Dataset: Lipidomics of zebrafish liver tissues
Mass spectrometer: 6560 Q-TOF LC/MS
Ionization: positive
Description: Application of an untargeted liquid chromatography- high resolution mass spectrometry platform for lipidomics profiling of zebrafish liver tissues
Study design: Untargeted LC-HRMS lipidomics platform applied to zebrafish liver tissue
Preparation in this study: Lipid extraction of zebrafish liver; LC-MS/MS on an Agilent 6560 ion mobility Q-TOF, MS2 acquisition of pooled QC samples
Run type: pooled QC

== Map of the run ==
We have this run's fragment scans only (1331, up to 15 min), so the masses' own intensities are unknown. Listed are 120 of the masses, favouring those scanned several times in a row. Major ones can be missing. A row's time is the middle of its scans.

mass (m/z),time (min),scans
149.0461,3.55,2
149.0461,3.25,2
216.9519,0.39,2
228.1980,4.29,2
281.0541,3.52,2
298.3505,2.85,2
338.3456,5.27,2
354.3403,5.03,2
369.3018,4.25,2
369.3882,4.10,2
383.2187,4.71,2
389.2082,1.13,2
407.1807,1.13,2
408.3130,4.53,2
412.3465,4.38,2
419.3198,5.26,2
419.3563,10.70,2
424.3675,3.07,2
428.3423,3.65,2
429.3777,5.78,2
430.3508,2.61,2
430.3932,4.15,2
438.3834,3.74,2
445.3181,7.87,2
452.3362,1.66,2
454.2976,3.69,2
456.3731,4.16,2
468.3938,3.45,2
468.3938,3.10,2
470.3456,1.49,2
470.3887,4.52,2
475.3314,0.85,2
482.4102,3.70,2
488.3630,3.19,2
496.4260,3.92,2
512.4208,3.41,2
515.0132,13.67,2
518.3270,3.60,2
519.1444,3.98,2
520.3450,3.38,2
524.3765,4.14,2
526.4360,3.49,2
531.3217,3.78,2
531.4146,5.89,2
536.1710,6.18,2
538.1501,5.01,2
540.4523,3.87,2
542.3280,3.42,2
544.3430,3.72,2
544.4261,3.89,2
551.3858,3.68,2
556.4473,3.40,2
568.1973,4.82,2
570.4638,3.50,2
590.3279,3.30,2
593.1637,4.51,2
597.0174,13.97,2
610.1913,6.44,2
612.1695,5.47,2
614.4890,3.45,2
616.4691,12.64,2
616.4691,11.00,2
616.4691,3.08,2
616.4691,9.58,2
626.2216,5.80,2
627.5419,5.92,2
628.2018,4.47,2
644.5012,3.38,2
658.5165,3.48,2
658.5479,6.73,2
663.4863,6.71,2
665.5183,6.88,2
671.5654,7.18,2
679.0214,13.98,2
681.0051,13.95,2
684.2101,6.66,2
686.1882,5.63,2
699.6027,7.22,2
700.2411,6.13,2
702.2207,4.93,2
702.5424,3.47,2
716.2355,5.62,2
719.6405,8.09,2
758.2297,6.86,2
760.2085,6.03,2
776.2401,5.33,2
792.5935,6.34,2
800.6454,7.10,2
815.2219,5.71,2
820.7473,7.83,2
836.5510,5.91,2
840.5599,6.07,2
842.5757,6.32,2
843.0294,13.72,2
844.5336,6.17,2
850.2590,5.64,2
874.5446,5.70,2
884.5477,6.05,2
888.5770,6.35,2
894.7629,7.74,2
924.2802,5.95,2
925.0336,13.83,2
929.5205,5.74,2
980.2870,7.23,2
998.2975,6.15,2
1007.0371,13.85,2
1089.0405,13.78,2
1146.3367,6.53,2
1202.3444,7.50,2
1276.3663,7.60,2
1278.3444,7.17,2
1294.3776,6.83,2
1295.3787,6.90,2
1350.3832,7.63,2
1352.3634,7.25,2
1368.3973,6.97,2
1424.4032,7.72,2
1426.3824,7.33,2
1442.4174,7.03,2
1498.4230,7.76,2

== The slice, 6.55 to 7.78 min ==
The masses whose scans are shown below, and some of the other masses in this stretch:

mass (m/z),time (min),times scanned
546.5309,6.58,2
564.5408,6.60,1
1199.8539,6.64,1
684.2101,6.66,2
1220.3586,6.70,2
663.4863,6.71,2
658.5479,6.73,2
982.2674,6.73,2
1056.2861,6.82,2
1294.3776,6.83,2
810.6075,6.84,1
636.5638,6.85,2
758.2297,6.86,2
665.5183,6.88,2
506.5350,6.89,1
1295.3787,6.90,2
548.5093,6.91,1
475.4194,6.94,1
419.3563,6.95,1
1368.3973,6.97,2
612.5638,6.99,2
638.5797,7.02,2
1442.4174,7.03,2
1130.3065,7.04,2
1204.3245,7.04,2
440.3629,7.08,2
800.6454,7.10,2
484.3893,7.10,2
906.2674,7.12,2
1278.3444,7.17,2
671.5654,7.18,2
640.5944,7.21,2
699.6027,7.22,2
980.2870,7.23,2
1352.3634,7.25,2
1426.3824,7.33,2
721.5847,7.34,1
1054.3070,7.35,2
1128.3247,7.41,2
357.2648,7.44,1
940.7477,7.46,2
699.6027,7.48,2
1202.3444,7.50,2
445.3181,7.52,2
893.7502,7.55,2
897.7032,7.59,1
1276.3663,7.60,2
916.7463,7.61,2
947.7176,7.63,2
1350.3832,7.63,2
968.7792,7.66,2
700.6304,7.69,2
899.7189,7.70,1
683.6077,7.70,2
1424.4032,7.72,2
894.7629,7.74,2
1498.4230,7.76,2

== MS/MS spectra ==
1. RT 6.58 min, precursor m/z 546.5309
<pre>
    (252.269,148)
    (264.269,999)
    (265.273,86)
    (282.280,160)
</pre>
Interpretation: [M+H-H2O]+ of Cer 18:1;O2/18:1, C36H69NO3 (rule-based lipid annotation).
Assigned peaks: 252.269: C17H34N+; 264.269: C18H34N+; 282.280: C18H36NO+

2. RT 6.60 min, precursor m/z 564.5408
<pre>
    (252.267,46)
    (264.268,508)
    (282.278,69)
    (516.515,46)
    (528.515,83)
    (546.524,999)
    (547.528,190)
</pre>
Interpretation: Comes out with scan 1, and together they fit one molecule, C36H69NO3, as [M+H-H2O]+ there and [M+H]+ here. The fragments point to ceramide: Cer 18:1;O2/18:1, C36H69NO3, [M+H]+. Double-bond positions are not determined.
Assigned peaks: 252.267: C17H34N+; 264.268: C18H34N+; 282.278: C18H36NO+; 516.515: C35H66NO+ (loss of CH4O2); 528.515: C36H66NO+ (loss of 2 H2O); 546.524: C36H68NO2+ (loss of H2O)

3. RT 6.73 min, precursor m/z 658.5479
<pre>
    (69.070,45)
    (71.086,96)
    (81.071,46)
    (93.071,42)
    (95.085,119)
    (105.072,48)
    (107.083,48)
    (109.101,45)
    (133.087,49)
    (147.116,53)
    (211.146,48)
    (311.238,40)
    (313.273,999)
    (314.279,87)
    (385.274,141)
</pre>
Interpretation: Ion C41H72NO5+, likely [M+NH4]+ of C41H68O5; structure open. (p = 0.99). Class: Glycerolipids.
Assigned peaks: 69.070: C5H9+; 71.086: C5H11+; 81.071: C6H9+; 95.085: C7H11+; 109.101: C8H13+; 147.116: C11H15+; 311.238: C22H31O+; 313.273: C19H37O3+; 385.274: C25H37O3+

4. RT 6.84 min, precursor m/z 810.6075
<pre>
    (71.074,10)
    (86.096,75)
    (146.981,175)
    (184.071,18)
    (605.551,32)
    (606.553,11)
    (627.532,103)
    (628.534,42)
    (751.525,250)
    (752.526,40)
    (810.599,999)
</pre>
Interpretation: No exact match. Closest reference: PC 34:1 ([M+Na]+ 782.5670), shifted by +28.0313 (+C2H4). That gives C44H86NO8P ([M+Na]+). Most simply C2H4 more (chain two carbons longer, or two methyls), position undetermined.
Assigned peaks: 86.096: C5H12N+; 146.981: C2H5NaO4P+; 810.599: C44H86NNaO8P+ precursor

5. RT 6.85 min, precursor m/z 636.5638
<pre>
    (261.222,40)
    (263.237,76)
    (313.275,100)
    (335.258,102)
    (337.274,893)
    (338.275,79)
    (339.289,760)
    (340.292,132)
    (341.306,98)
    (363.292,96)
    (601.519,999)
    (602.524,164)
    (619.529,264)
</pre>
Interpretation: [M+NH4]+ of DG 18:1_18:2, C39H70O5 (rule-based lipid annotation). Double-bond positions are not determined.
Assigned peaks: 261.222: C18H29O+; 263.237: C18H31O+; 313.275: C19H37O3+; 335.258: C21H35O3+; 337.274: C21H37O3+; 339.289: C21H39O3+; 341.306: C21H41O3+; 601.519: C39H69O4+ (loss of H2O + NH3); 619.529: C39H71O5+ (loss of NH3)

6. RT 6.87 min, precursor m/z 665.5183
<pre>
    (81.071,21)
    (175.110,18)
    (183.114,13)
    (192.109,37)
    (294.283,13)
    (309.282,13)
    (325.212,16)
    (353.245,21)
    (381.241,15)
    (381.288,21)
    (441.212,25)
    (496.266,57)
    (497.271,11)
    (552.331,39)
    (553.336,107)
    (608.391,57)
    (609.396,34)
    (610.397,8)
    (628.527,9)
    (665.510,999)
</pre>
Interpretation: Ion formula probably C41H70NaO5+. Another ion of the same compound would help confirm this.

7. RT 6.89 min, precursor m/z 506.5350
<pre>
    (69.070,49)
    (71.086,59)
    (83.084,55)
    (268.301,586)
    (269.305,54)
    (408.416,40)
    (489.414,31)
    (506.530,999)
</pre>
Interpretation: Ion formula C34H68NO+; adduct and structure open. (p = 0.97). Class: Fatty Acyls. This scan alone may not settle the call.
Structure candidates for C34H67NO [M+H]+, most likely first: N-[(Z)-octadec-9-enyl]hexadecanamide, CCCCCCCCC=CCCCCCCCCNC(=O)CCCCCCCCCCCCCCC: 0.43; none of these: 0.57
Assigned peaks: 69.070: C5H9+; 71.086: C5H11+; 268.301: C18H38N+; 506.530: C34H68NO+ precursor

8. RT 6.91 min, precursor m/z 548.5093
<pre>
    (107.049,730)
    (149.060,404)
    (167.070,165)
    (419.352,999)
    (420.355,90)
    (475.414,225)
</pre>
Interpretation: [M+NH4]+ of C35H62O3; probably Irganox 1076, CCCCCCCCCCCCCCCCCCOC(=O)CCc1cc(C(C)(C)C)c(O)c(C(C)(C)C)c1 or a near isomer. (p = 0.84). Class: Fatty Acyls.
Structure candidates for C35H62O3 [M+NH4]+, most likely first: Irganox 1076, CCCCCCCCCCCCCCCCCCOC(=O)CCc1cc(C(C)(C)C)c(O)c(C(C)(C)C)c1: 0.37; octadecyl 3-(2,3-ditert-butyl-4-hydroxyphenyl)propanoate, CCCCCCCCCCCCCCCCCCOC(=O)CCc1ccc(O)c(C(C)(C)C)c1C(C)(C)C: 0.03; none of these: 0.60
Assigned peaks: 107.049: C7H7O+; 149.060: C9H9O2+; 167.070: C9H11O3+; 419.352: C27H47O3+ (loss of C8H19N); 475.414: C31H55O3+ (loss of C4H11N)

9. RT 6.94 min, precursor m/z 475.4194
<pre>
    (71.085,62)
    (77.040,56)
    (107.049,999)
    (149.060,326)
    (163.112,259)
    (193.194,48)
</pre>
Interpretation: [M+H]+ of C31H54O3; a weak lead is octadecyl 3-(3-tert-butyl-4-hydroxyphenyl)propanoate, CCCCCCCCCCCCCCCCCCOC(=O)CCc1ccc(O)c(C(C)(C)C)c1 or something close to it. (p = 0.52). Class: Fatty Acyls.
Structure candidates for C31H54O3 [M+H]+, most likely first: octadecyl 3-(3-tert-butyl-4-hydroxyphenyl)propanoate, CCCCCCCCCCCCCCCCCCOC(=O)CCc1ccc(O)c(C(C)(C)C)c1: 0.40; tetradecyl 3-(3,5-ditert-butyl-4-hydroxyphenyl)propanoate, CCCCCCCCCCCCCCOC(=O)CCc1cc(C(C)(C)C)c(O)c(C(C)(C)C)c1: 0.04; none of these: 0.56
Assigned peaks: 71.085: C5H11+; 107.049: C7H7O+; 149.060: C9H9O2+; 163.112: C11H15O+; 193.194: C14H25+

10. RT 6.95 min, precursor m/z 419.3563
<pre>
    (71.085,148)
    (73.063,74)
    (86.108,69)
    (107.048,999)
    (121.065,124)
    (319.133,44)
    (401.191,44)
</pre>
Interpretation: Ion C27H47O3+, likely [M+H]+ of C27H46O3; structure open. (p = 0.94).
Structure candidates for C27H46O3 [M+H]+, most likely first: octadecyl 3-(4-hydroxyphenyl)propanoate, CCCCCCCCCCCCCCCCCCOC(=O)CCc1ccc(O)cc1: 0.35; dodecyl 3-[4-hydroxy-3,5-di(propan-2-yl)phenyl]propanoate, CCCCCCCCCCCCOC(=O)CCc1cc(C(C)C)c(O)c(C(C)C)c1: 0.04; 21-(4-hydroxyphenyl)henicosanoic acid, O=C(O)CCCCCCCCCCCCCCCCCCCCc1ccc(O)cc1: 0.03; none of these: 0.58
Assigned peaks: 71.085: C5H11+; 107.048: C7H7O+; 121.065: C8H9O+

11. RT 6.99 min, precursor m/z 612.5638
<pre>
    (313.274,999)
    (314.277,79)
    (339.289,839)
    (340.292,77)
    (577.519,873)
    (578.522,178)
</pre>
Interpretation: [M+NH4]+ of DG 16:0_18:1, C37H70O5 (rule-based lipid annotation). Chain lengths come from the fragments; sn-positions and double-bond positions are open.
Assigned peaks: 313.274: C19H37O3+; 339.289: C21H39O3+; 577.519: C37H69O4+ (loss of H2O + NH3)

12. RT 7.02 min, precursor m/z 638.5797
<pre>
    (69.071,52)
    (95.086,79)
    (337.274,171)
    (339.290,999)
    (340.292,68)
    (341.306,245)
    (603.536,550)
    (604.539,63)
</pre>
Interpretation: Fragments are those of a diacylglycerol. Mass fits DG 18:1_18:1, C39H72O5, as [M+NH4]+. Chain lengths come from the fragments; sn-positions and double-bond positions are open.
Assigned peaks: 69.071: C5H9+; 95.086: C7H11+; 337.274: C21H37O3+; 339.290: C21H39O3+; 341.306: C21H41O3+; 603.536: C39H71O4+ (loss of H2O + NH3)

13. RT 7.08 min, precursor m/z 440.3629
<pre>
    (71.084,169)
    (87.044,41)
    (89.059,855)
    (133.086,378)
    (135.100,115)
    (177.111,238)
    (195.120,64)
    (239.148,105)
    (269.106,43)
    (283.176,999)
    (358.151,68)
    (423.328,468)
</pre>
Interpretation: [M+NH4]+ of C22H46O7; a weak lead is CCCCCCCCCCOCCOCCOCCOCCOCCOCCO or something close to it. (p = 0.51). Class: Organooxygen compounds.
Structure candidates for C22H46O7 [M+NH4]+, most likely first: CCCCCCCCCCOCCOCCOCCOCCOCCOCCO: 0.42; CCCCCCCCC(C)OCCOCCOCCOCCOCCOCCO (in silico): 0.05; CCCCCC(CCC)COCCOCCOCCOCCOCCOCCO: 0.05; none of these: 0.48
Assigned peaks: 87.044: C4H7O2+; 89.059: C4H9O2+; 133.086: C6H13O3+; 177.111: C8H17O4+; 239.148: C10H23O6+; 283.176: C12H27O7+ (loss of C10H23N)

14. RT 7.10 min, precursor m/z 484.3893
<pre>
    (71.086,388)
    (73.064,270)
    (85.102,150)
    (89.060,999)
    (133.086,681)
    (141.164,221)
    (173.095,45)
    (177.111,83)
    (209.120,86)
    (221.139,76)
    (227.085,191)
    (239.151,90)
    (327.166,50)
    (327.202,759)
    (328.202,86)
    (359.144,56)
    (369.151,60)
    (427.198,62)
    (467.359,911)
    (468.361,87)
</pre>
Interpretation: [M+NH4]+ of C24H50O8; a weak lead is CCCCCCCCCCOCCOCCOCCOCCOCCOCCOCCO or something close to it. (p = 0.52). Class: Organooxygen compounds.
Structure candidates for C24H50O8 [M+NH4]+, most likely first: CCCCCCCCCCOCCOCCOCCOCCOCCOCCOCCO: 0.42; none of these: 0.58
Assigned peaks: 71.086: C5H11+; 73.064: C4H9O+; 85.102: C6H13+; 89.060: C4H9O2+; 133.086: C6H13O3+; 141.164: C10H21+; 173.095: C12H13O+; 177.111: C8H17O4+; 221.139: C10H21O5+; 327.202: C14H31O8+ (loss of C10H23N); 467.359: C24H51O8+ (loss of NH3)

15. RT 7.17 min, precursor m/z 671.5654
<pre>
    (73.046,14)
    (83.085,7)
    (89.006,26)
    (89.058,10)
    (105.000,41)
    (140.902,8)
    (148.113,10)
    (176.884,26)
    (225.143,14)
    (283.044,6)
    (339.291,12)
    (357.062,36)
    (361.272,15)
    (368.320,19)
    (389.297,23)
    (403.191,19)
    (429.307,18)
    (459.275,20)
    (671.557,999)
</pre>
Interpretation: Ion formula probably C41H76NaO5+. This scan alone may not settle the call.

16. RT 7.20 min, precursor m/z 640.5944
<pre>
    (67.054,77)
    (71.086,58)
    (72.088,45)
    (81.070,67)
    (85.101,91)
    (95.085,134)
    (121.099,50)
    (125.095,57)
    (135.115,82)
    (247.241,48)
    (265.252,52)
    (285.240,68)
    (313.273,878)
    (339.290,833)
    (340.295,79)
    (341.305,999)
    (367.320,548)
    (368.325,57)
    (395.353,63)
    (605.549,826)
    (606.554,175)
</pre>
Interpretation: DG 36:1, C39H74O5, [M+NH4]+; diacylglycerol by its class-specific fragments. Only the total of carbons and double bonds is known.
Assigned peaks: 67.054: C5H7+; 71.086: C5H11+; 81.070: C6H9+; 85.101: C6H13+; 95.085: C7H11+; 125.095: C8H13O+; 247.241: C18H31+; 265.252: C18H33O+; 313.273: C19H37O3+; 339.290: C21H39O3+; 341.305: C21H41O3+; 367.320: C23H43O3+; 395.353: C25H47O3+; 605.549: C39H73O4+ (loss of H2O + NH3)

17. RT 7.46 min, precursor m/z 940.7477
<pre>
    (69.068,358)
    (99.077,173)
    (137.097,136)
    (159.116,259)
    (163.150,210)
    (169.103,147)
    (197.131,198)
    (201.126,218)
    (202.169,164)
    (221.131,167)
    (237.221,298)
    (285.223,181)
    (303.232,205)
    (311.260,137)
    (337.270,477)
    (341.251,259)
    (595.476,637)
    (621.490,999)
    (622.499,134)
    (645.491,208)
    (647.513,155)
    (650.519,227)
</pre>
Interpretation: Ion formula C61H98NO6+; adduct and structure open. (p = 0.98). Class: Glycerolipids.
Assigned peaks: 137.097: C9H13O+; 159.116: C12H15+; 201.126: C14H17O+; 221.131: C17H17+; 237.221: C16H29O+; 303.232: C20H31O2+; 311.260: C19H35O3+; 595.476: C42H61NO+•; 622.499: C44H64NO+; 645.491: C43H65O4+; 647.513: C39H69NO6+•

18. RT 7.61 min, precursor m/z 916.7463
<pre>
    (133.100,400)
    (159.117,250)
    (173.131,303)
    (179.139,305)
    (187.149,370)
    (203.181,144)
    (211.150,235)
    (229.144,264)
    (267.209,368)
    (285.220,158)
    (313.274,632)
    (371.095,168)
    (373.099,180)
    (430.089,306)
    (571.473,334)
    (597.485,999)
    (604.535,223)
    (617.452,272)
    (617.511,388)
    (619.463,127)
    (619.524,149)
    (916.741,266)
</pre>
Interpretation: Ion formula probably C59H98NO6+.
Assigned peaks: 133.100: C10H13+; 159.117: C12H15+; 173.131: C13H17+; 187.149: C14H19+; 203.181: C15H23+; 229.144: C12H21O4+; 267.209: C20H27+; 285.220: C20H29O+; 313.274: C19H37O3+; 571.473: C37H63O4+; 597.485: C39H65O4+; 617.452: C41H61O4+; 617.511: C39H69O5+; 916.741: C59H98NO6+ precursor

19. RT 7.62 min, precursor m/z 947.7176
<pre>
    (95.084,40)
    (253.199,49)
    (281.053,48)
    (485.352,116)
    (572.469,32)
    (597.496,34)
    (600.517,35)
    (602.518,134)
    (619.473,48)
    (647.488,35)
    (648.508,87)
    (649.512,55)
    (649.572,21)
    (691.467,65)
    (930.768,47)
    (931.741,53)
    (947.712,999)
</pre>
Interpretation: Ion formula probably C61H96NaO6+. Another ion of the same compound would help confirm this.

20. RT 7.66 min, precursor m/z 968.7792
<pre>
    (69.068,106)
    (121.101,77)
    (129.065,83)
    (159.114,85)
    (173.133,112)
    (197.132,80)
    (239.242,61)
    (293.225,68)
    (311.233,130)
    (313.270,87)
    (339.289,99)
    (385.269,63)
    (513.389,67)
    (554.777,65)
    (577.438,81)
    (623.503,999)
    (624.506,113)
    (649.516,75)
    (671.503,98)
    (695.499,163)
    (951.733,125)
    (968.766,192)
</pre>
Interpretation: [M+NH4]+ of TG 60:12, C63H98O6 (rule-based lipid annotation).
Assigned peaks: 121.101: C9H13+; 173.133: C13H17+; 197.132: C15H17+; 293.225: C22H29+; 339.289: C21H39O3+; 577.438: C42H57O+; 623.503: C41H67O4+; 649.516: C43H69O4+; 671.503: C45H67O4+; 695.499: C47H67O4+; 968.766: C63H102NO6+ precursor

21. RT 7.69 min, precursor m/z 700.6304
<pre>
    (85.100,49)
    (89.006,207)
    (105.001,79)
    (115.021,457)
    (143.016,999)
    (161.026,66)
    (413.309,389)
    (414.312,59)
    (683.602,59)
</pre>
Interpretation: Ion formula probably C42H86NO4S+. (p = 0.58).
Assigned peaks: 85.100: C6H13+; 89.006: C3H5OS+; 105.001: C3H5O2S+; 115.021: C5H7OS+; 143.016: C6H7O2S+; 683.602: C42H83O4S+ (loss of NH3)

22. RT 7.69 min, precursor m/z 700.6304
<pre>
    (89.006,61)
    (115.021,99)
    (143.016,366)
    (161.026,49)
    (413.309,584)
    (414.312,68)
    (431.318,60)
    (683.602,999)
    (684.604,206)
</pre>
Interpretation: Ion formula probably C42H86NO4S+. (p = 0.53).
Structure candidates for C42H82O4S [M+NH4]+, most likely first: octadecyl 3-(3-octadecoxy-3-oxopropyl)sulfanylpropanoate, CCCCCCCCCCCCCCCCCCOC(=O)CCSCCC(=O)OCCCCCCCCCCCCCCCCCC: 0.44; none of these: 0.56
Assigned peaks: 89.006: C3H5OS+; 115.021: C5H7OS+; 143.016: C6H7O2S+; 431.318: C24H47O4S+; 683.602: C42H83O4S+ (loss of NH3)

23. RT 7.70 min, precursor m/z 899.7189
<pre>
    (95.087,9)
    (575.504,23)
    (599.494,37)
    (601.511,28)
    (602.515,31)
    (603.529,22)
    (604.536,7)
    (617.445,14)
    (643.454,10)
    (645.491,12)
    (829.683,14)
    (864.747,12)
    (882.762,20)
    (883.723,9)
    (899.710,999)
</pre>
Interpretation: Ion formula C57H96NaO6+; adduct and structure open. Another ion of the same compound would help confirm this.

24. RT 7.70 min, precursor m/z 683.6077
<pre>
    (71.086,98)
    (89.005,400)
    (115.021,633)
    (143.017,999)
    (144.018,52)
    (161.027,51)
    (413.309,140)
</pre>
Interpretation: Ion C42H83O4S+, likely [M+H]+ of C42H82O4S; structure open. (p = 0.75).
Structure candidates for C42H82O4S [M+H]+, most likely first: octadecyl 3-(3-octadecoxy-3-oxopropyl)sulfanylpropanoate, CCCCCCCCCCCCCCCCCCOC(=O)CCSCCC(=O)OCCCCCCCCCCCCCCCCCC: 0.45; CC(C)CCCCCCCCCCCCCCCOC(=O)CCSCCC(=O)OCCCCCCCCCCCCCCCC(C)C: 0.04; none of these: 0.51
Assigned peaks: 71.086: C5H11+; 89.005: C3H5OS+; 115.021: C5H7OS+; 143.017: C6H7O2S+; 161.027: C6H9O3S+; 413.309: C24H45O3S+

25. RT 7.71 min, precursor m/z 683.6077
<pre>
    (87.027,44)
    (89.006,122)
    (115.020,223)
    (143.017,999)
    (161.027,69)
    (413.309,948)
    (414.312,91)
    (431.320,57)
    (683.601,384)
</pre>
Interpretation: [M+H]+ of C42H82O4S; a weak lead is octadecyl 3-(3-octadecoxy-3-oxopropyl)sulfanylpropanoate, CCCCCCCCCCCCCCCCCCOC(=O)CCSCCC(=O)OCCCCCCCCCCCCCCCCCC or something close to it. (p = 0.62).
Assigned peaks: 87.027: C4H7S+; 89.006: C3H5OS+; 115.020: C5H7OS+; 143.017: C6H7O2S+; 161.027: C6H9O3S+; 413.309: C24H45O3S+; 431.320: C24H47O4S+; 683.601: C42H83O4S+ precursor

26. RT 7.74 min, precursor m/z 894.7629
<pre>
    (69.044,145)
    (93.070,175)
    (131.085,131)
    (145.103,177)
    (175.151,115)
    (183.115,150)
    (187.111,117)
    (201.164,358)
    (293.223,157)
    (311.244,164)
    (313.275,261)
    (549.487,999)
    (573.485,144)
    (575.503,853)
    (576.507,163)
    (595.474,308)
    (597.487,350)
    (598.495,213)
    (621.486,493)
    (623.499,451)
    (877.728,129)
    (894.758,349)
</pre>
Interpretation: triacylglycerol; TG 54:7; C57H96O6; [M+NH4]+. Sum composition; the individual chains are not resolved.
Assigned peaks: 93.070: C7H9+; 131.085: C10H11+; 187.111: C13H15O+; 201.164: C15H21+; 313.275: C19H37O3+; 549.487: C35H65O4+; 573.485: C37H65O4+; 575.503: C37H67O4+; 595.474: C39H63O4+; 597.487: C39H65O4+; 598.495: C39H66O4+•; 621.486: C41H65O4+; 623.499: C41H67O4+; 877.728: C57H97O6+ (loss of NH3); 894.758: C57H100NO6+ precursor

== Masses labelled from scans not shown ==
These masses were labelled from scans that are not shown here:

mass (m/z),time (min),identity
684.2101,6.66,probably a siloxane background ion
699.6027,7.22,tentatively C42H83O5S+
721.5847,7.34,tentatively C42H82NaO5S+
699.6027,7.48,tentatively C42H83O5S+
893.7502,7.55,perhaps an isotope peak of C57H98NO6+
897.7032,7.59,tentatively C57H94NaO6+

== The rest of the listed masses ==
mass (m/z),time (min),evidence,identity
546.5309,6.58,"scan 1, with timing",probably [M+H-H2O]+ of the molecule that gives 564.5408 (Cer 18:1;O2/18:1)
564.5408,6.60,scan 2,"Cer 18:1;O2/18:1, C36H69NO3 [M+H]+"
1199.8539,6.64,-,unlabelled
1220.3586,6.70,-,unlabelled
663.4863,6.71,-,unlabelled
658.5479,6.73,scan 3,probably C41H68O5 [M+NH4]+
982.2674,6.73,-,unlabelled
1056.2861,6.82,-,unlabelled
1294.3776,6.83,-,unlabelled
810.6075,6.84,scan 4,probably C44H86NO8P [M+Na]+
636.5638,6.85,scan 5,"DG 18:1_18:2, C39H70O5 [M+NH4]+"
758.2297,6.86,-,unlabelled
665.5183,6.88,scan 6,tentatively C41H70NaO5+
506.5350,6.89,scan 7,probably C34H68NO+
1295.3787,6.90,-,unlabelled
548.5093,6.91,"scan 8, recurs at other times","likely Irganox 1076 or an isomer, C35H62O3 [M+NH4]+, usually a lab contaminant (perhaps background, or a peak's tail)"
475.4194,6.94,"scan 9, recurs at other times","tentatively octadecyl 3-(3-tert-butyl-4-hydroxyphenyl)propanoate or an isomer, C31H54O3 [M+H]+, usually a lab contaminant (perhaps background, or a peak's tail)"
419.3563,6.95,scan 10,probably C27H46O3 [M+H]+
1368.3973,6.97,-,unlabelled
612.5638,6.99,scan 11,"DG 16:0_18:1, C37H70O5 [M+NH4]+"
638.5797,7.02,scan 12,"DG 18:1_18:1, C39H72O5 [M+NH4]+"
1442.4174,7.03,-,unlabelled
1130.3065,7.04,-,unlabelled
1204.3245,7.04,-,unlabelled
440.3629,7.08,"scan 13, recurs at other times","tentatively CCCCCCCCCCOCCOCCOCCOCCOCCOCCO or an isomer, C22H46O7 [M+NH4]+, usually a lab contaminant (perhaps background, or a peak's tail)"
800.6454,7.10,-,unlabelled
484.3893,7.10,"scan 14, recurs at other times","tentatively CCCCCCCCCCOCCOCCOCCOCCOCCOCCOCCO or an isomer, C24H50O8 [M+NH4]+, usually a lab contaminant (perhaps background, or a peak's tail)"
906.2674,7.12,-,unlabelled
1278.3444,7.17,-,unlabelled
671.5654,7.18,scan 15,tentatively C41H76NaO5+
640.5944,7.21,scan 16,"DG 36:1, C39H74O5 [M+NH4]+"
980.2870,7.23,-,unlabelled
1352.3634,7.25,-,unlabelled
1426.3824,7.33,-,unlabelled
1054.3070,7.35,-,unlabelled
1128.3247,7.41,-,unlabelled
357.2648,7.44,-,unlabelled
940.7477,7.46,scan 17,C61H98NO6+
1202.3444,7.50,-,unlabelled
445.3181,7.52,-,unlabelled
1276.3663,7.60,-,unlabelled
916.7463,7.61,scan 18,tentatively C59H98NO6+
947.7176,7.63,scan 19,tentatively C61H96NaO6+
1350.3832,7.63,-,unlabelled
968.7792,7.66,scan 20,"TG 60:12, C63H98O6 [M+NH4]+"
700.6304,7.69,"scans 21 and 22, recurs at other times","tentatively C42H86NO4S+ (perhaps background, or a peak's tail)"
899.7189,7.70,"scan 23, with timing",probably [M+Na]+ of the molecule that gives 894.7629 (TG 54:7)
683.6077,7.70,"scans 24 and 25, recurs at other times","tentatively octadecyl 3-(3-octadecoxy-3-oxopropyl)sulfanylpropanoate or an isomer, C42H82O4S [M+H]+, usually a lab contaminant (perhaps background, or a peak's tail)"
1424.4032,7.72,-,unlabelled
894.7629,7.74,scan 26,"TG 54:7, C57H96O6 [M+NH4]+"
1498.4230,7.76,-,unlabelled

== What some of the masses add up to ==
- At 6.60 min, 2 masses probably come from one molecule, Cer 18:1;O2/18:1 (C36H69NO3): 564.5408 [M+H]+ and 546.5309 [M+H-H2O]+.
- At 7.74 min, 2 masses probably come from one molecule, TG 54:7 (C57H96O6): 894.7629 [M+NH4]+ and 899.7189 [M+Na]+.